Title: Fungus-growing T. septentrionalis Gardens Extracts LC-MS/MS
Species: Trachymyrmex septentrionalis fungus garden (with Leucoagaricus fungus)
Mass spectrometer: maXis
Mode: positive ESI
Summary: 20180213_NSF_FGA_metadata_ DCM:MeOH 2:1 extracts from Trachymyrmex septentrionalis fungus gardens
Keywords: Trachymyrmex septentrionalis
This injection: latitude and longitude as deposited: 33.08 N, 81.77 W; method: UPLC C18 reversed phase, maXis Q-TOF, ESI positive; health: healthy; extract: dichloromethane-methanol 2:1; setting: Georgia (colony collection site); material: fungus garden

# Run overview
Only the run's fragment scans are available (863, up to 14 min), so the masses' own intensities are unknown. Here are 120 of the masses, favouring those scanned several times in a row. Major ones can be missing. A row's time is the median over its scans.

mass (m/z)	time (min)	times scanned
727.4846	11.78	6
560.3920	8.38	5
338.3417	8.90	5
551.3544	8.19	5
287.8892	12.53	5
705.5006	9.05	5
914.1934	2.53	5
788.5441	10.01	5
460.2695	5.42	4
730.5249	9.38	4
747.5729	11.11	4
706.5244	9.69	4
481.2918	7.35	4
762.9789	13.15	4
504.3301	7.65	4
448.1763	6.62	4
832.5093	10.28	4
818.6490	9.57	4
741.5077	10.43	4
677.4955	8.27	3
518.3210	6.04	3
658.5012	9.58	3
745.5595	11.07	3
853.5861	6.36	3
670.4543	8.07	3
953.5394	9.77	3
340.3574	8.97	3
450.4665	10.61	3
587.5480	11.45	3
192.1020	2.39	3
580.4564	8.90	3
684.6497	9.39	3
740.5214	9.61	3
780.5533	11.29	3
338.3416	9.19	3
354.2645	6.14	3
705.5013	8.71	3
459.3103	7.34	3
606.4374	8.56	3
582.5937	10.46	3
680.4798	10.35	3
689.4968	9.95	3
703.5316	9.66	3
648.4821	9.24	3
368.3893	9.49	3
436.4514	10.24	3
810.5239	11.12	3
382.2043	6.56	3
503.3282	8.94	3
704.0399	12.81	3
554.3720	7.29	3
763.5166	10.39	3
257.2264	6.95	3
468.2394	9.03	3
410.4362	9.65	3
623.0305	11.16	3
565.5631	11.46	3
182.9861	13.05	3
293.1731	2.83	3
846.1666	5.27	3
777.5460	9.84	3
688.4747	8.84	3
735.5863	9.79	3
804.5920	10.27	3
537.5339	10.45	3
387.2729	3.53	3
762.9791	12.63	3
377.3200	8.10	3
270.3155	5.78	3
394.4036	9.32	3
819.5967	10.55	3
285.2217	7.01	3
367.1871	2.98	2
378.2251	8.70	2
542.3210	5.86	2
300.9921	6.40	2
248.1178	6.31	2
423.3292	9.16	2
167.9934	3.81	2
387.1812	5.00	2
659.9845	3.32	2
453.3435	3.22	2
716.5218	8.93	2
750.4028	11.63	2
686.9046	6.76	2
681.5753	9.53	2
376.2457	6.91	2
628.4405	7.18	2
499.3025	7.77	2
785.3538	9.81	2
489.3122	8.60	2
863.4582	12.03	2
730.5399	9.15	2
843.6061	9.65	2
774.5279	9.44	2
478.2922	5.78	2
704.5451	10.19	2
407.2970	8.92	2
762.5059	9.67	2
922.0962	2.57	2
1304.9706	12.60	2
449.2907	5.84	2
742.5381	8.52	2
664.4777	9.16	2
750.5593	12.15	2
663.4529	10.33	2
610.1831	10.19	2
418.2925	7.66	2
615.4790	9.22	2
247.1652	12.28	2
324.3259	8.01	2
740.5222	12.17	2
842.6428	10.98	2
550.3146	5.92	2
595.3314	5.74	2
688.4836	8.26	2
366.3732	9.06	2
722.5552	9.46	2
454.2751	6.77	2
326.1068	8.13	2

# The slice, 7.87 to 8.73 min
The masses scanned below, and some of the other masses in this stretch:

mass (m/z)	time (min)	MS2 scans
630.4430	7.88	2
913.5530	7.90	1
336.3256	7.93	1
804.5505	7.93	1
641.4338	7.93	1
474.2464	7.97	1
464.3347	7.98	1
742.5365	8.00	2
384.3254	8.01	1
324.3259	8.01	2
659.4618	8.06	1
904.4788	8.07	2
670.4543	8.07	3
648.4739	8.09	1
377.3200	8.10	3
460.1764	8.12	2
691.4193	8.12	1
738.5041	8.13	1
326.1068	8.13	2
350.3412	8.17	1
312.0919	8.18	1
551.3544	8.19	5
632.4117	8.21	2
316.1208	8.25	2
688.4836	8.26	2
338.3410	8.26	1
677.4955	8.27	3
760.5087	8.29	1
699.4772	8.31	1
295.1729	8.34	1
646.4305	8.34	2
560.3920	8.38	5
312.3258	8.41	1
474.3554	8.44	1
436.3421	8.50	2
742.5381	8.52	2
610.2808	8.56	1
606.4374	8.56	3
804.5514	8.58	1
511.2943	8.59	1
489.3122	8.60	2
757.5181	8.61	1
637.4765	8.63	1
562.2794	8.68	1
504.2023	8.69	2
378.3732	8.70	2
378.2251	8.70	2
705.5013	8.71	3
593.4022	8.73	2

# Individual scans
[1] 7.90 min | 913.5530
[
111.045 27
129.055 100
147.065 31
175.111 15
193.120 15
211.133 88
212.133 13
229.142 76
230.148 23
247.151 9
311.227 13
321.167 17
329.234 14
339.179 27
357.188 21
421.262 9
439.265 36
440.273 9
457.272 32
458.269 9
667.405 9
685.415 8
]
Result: Tentative composition C48H81O16+. This scan alone may not settle the call. Confidence 0.81.
Peaks: m/z 111.045 C6H7O2+ | m/z 129.055 C6H9O3+ | m/z 147.065 C6H11O4+ | m/z 175.111 C12H15O+ | m/z 211.133 C12H19O3+ | m/z 229.142 C12H21O4+ | m/z 329.234 C18H33O5+ | m/z 339.179 C18H27O6+ | m/z 357.188 C25H25O2+ | m/z 421.262 C24H37O6+ | m/z 439.265 C31H35O2+ | m/z 457.272 C31H37O3+ | m/z 667.405 C36H59O11+ | m/z 685.415 C36H61O12+

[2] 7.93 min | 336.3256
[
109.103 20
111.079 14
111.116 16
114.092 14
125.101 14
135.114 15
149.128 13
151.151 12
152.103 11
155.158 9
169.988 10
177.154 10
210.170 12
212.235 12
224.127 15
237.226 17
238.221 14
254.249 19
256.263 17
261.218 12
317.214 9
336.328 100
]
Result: Tentative composition C22H42NO+.

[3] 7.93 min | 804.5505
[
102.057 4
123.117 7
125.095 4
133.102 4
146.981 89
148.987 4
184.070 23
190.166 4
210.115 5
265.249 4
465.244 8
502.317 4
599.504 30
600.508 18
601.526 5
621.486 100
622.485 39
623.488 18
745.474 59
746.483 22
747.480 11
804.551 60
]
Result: Tentatively the lipid PC 36:4 (C44H80NO8P, [M+Na]+). Confidence 0.59.
Peaks: m/z 123.117 C9H15+ | m/z 146.981 C2H5NaO4P+ | m/z 745.474 C41H71NaO8P+ | m/z 746.483 C41H72NaO8P+• | m/z 804.551 C44H80NNaO8P+ precursor

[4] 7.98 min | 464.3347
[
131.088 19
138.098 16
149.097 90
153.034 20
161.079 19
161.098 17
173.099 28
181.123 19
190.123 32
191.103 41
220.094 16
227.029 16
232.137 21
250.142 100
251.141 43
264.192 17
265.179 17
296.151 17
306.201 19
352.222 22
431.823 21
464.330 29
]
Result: Tentative composition C27H46NO5+. Confidence 0.62.
Peaks: m/z 149.097 C10H13O+ | m/z 181.123 C11H17O2+ | m/z 190.123 C12H16NO+ | m/z 250.142 C14H20NO3+ | m/z 251.141 C18H19O+ | m/z 265.179 C16H25O3+ | m/z 296.151 C15H22NO5+ | m/z 352.222 C20H32O5+•

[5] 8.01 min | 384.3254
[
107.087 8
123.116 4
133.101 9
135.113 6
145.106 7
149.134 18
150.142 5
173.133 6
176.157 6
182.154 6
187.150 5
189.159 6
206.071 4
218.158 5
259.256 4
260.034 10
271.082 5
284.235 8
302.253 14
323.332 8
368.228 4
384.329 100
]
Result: Tentative composition C26H42NO+.

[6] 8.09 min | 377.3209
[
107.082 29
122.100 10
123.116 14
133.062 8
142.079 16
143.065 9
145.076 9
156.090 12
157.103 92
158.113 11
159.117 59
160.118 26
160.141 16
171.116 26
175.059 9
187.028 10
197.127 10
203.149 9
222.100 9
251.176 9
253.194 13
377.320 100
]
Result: Tentative composition C28H41+. This scan alone may not settle the call.

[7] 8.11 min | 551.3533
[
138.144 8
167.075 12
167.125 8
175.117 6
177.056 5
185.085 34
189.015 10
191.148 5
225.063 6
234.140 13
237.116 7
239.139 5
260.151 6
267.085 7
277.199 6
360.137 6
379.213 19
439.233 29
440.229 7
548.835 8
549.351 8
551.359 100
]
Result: Tentative composition C29H52NaO8+. This scan alone may not settle the call.

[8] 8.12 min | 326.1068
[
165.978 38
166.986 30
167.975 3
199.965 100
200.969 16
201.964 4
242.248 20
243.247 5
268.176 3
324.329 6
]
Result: Tentative composition C16H24NS3+. Confidence 0.53.
Peaks: m/z 165.978 C7H4NS2+ | m/z 166.986 C7H5NS2+• | m/z 199.965 C7H6NS3+

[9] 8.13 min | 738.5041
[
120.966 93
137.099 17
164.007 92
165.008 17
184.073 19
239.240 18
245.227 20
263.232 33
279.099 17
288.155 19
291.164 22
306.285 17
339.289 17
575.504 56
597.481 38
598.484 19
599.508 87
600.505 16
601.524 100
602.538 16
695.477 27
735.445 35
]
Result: Tentative composition C39H74NNaO8P+.

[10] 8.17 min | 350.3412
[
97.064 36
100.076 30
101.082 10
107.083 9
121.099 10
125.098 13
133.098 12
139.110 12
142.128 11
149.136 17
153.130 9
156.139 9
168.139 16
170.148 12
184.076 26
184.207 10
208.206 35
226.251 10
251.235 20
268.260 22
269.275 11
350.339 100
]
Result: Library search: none. Tentative formulas, best first: C23H44NO+, score 0.60. Top candidate: [M+H]+ of C23H43NO. If C23H44NO+: peaks explained: 251.235 C17H31O+, 208.206 C14H26N+, 184.207 C12H26N+, 168.139 C10H18NO+, 156.139 C9H18NO+, 100.076 C5H10NO+, 97.064 C6H9O+.

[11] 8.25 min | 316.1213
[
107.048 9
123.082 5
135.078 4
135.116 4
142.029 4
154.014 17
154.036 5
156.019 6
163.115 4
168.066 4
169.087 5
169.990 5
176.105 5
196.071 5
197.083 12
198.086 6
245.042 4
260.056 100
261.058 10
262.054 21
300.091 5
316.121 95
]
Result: Ion formula C17H19ClN3O+; adduct and structure open. This scan alone may not settle the call. Much of the strong signal is not assigned to this ion.

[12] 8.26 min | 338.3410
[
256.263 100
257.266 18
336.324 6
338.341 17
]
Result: [M+H]+ of C22H43NO; a weak lead is N-cyclohexylhexadecanamide, CCCCCCCCCCCCCCCC(=O)NC1CCCCC1 or something close to it. This scan alone may not settle the call. Confidence 0.67.
Peaks: m/z 256.263 C16H34NO+ | m/z 338.341 C22H44NO+ precursor

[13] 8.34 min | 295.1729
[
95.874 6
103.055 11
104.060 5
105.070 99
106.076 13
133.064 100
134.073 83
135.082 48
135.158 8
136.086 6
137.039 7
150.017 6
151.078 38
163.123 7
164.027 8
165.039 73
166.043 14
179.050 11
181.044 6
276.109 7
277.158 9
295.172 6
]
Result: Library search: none. Tentative formulas, best first: C13H27O7+, score 0.62. Top candidate: [M+H]+ of C13H26O7. If C13H27O7+: assigned ions: 165.039 C5H9O6+, 133.064 C9H9O+, 105.070 C8H9+, 103.055 C8H7+.

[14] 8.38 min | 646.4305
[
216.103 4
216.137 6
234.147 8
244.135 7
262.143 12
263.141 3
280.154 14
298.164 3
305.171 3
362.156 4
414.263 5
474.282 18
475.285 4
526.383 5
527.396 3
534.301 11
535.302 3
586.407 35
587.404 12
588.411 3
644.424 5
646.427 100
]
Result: Tentative composition C35H61NNaO8+. Confidence 0.69.
Peaks: m/z 216.103 C13H14NO2+ | m/z 244.135 C15H18NO2+ | m/z 305.171 C16H26NaO4+ | m/z 362.156 C17H25NNaO6+ | m/z 414.263 C23H37NNaO4+ | m/z 474.282 C25H41NNaO6+ | m/z 534.301 C27H45NNaO8+ | m/z 586.407 C33H57NNaO6+

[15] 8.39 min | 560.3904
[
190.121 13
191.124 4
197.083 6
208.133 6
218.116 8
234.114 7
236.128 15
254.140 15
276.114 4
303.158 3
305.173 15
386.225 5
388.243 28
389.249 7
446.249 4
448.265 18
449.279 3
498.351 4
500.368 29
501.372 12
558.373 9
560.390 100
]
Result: Likely formula C31H55NO6 ([M+Na]+, ion C31H55NNaO6+). Confidence 0.82.
Peaks: m/z 190.121 C10H17NNaO+ | m/z 197.083 C13H11NO+• | m/z 208.133 C12H18NO2+ | m/z 234.114 C13H16NO3+ | m/z 236.128 C13H18NO3+ | m/z 254.140 C13H20NO4+ | m/z 388.243 C21H35NNaO4+ | m/z 446.249 C23H37NNaO6+ | m/z 448.265 C23H39NNaO6+ | m/z 500.368 C29H51NNaO4+ | m/z 560.390 C31H55NNaO6+ precursor

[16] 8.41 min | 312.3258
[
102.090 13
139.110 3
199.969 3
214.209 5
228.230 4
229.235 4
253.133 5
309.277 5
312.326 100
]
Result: Tentative composition C20H42NO+. This scan alone may not settle the call.

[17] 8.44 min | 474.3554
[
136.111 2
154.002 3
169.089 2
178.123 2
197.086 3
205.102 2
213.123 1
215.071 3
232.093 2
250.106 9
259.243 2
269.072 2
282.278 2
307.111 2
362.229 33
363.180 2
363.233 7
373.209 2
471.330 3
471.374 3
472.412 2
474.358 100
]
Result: Tentative composition C29H48NO4+. This scan alone may not settle the call.

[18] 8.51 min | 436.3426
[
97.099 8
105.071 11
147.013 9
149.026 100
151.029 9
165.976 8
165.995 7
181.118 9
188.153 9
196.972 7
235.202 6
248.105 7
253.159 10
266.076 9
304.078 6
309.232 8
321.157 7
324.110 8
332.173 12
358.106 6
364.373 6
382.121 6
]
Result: Tentative composition C26H46NO4+.

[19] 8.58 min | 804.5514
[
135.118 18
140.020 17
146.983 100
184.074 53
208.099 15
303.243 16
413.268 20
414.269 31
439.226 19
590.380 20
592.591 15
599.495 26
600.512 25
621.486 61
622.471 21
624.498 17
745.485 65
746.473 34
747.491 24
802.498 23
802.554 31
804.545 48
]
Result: Tentative composition C46H79NO8P+. Confidence 0.75. Likely class: Glycerophospholipids.
Peaks: m/z 590.380 C30H57NO8P+ | m/z 592.591 C43H76+• | m/z 745.485 C43H70O8P+ | m/z 746.473 C42H69NO8P+ | m/z 747.491 C43H72O8P+ | m/z 804.545 C46H79NO8P+ precursor

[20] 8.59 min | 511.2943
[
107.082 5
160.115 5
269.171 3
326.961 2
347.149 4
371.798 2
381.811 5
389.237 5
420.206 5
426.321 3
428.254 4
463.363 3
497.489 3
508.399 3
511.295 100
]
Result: Ion formula C29H45NaO4P+; adduct and structure open. Another ion of the same compound would help confirm this.

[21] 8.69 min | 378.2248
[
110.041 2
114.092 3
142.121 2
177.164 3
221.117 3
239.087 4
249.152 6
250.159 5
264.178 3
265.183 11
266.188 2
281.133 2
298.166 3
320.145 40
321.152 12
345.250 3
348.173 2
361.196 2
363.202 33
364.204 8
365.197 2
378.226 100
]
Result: Likely formula C25H31NS ([M+H]+, ion C25H32NS+). Confidence 0.82.
Peaks: m/z 177.164 C13H21+ | m/z 249.152 C18H19N+• | m/z 250.159 C18H20N+ | m/z 264.178 C16H26NS+ | m/z 265.183 C19H23N+• | m/z 320.145 C21H22NS+ | m/z 361.196 C25H29S+ | m/z 363.202 C24H29NS+• | m/z 378.226 C25H32NS+ precursor

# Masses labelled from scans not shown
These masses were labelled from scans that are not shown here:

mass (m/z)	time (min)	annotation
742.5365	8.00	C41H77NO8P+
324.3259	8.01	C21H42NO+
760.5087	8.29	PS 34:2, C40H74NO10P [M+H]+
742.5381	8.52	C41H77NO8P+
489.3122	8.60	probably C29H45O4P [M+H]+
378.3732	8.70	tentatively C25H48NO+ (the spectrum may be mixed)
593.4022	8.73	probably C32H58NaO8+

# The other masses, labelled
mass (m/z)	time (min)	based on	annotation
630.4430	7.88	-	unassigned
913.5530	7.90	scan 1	tentatively C48H81O16+
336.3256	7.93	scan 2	tentatively C22H42NO+
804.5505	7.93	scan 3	tentatively PC 36:4, C44H80NO8P [M+Na]+
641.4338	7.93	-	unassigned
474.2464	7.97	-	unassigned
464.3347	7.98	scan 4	tentatively C27H46NO5+
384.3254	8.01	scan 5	tentatively C26H42NO+
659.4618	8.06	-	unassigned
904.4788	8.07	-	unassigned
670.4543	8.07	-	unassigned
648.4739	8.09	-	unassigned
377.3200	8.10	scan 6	tentatively C28H41+
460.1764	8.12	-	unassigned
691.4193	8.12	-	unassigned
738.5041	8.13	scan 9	tentatively C39H74NNaO8P+
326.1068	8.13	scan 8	tentatively C16H24NS3+
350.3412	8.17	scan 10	unassigned
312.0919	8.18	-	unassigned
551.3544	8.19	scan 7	tentatively C29H52NaO8+
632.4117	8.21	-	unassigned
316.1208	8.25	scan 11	probably C17H19ClN3O+ (the spectrum may be mixed)
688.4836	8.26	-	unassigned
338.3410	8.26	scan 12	tentatively N-cyclohexylhexadecanamide or an isomer, C22H43NO [M+H]+, usually a lab contaminant
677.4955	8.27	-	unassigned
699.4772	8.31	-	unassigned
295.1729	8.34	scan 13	unassigned
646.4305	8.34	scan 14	tentatively C35H61NNaO8+
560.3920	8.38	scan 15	probably C31H55NO6 [M+Na]+
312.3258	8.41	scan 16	tentatively C20H42NO+
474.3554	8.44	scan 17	tentatively C29H48NO4+
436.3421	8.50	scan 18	tentatively C26H46NO4+
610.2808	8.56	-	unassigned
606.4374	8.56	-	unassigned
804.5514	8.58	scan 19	tentatively C46H79NO8P+
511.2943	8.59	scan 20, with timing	probably [M+Na]+ of the molecule that gives 489.3122 (C29H45O4P)
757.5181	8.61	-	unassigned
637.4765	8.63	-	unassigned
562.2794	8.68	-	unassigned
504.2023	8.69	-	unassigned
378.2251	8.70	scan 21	probably C25H31NS [M+H]+
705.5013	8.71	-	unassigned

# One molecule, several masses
- At 8.60 min, 2 masses probably come from one molecule, C29H45O4P: 489.3122 [M+H]+ and 511.2943 [M+Na]+.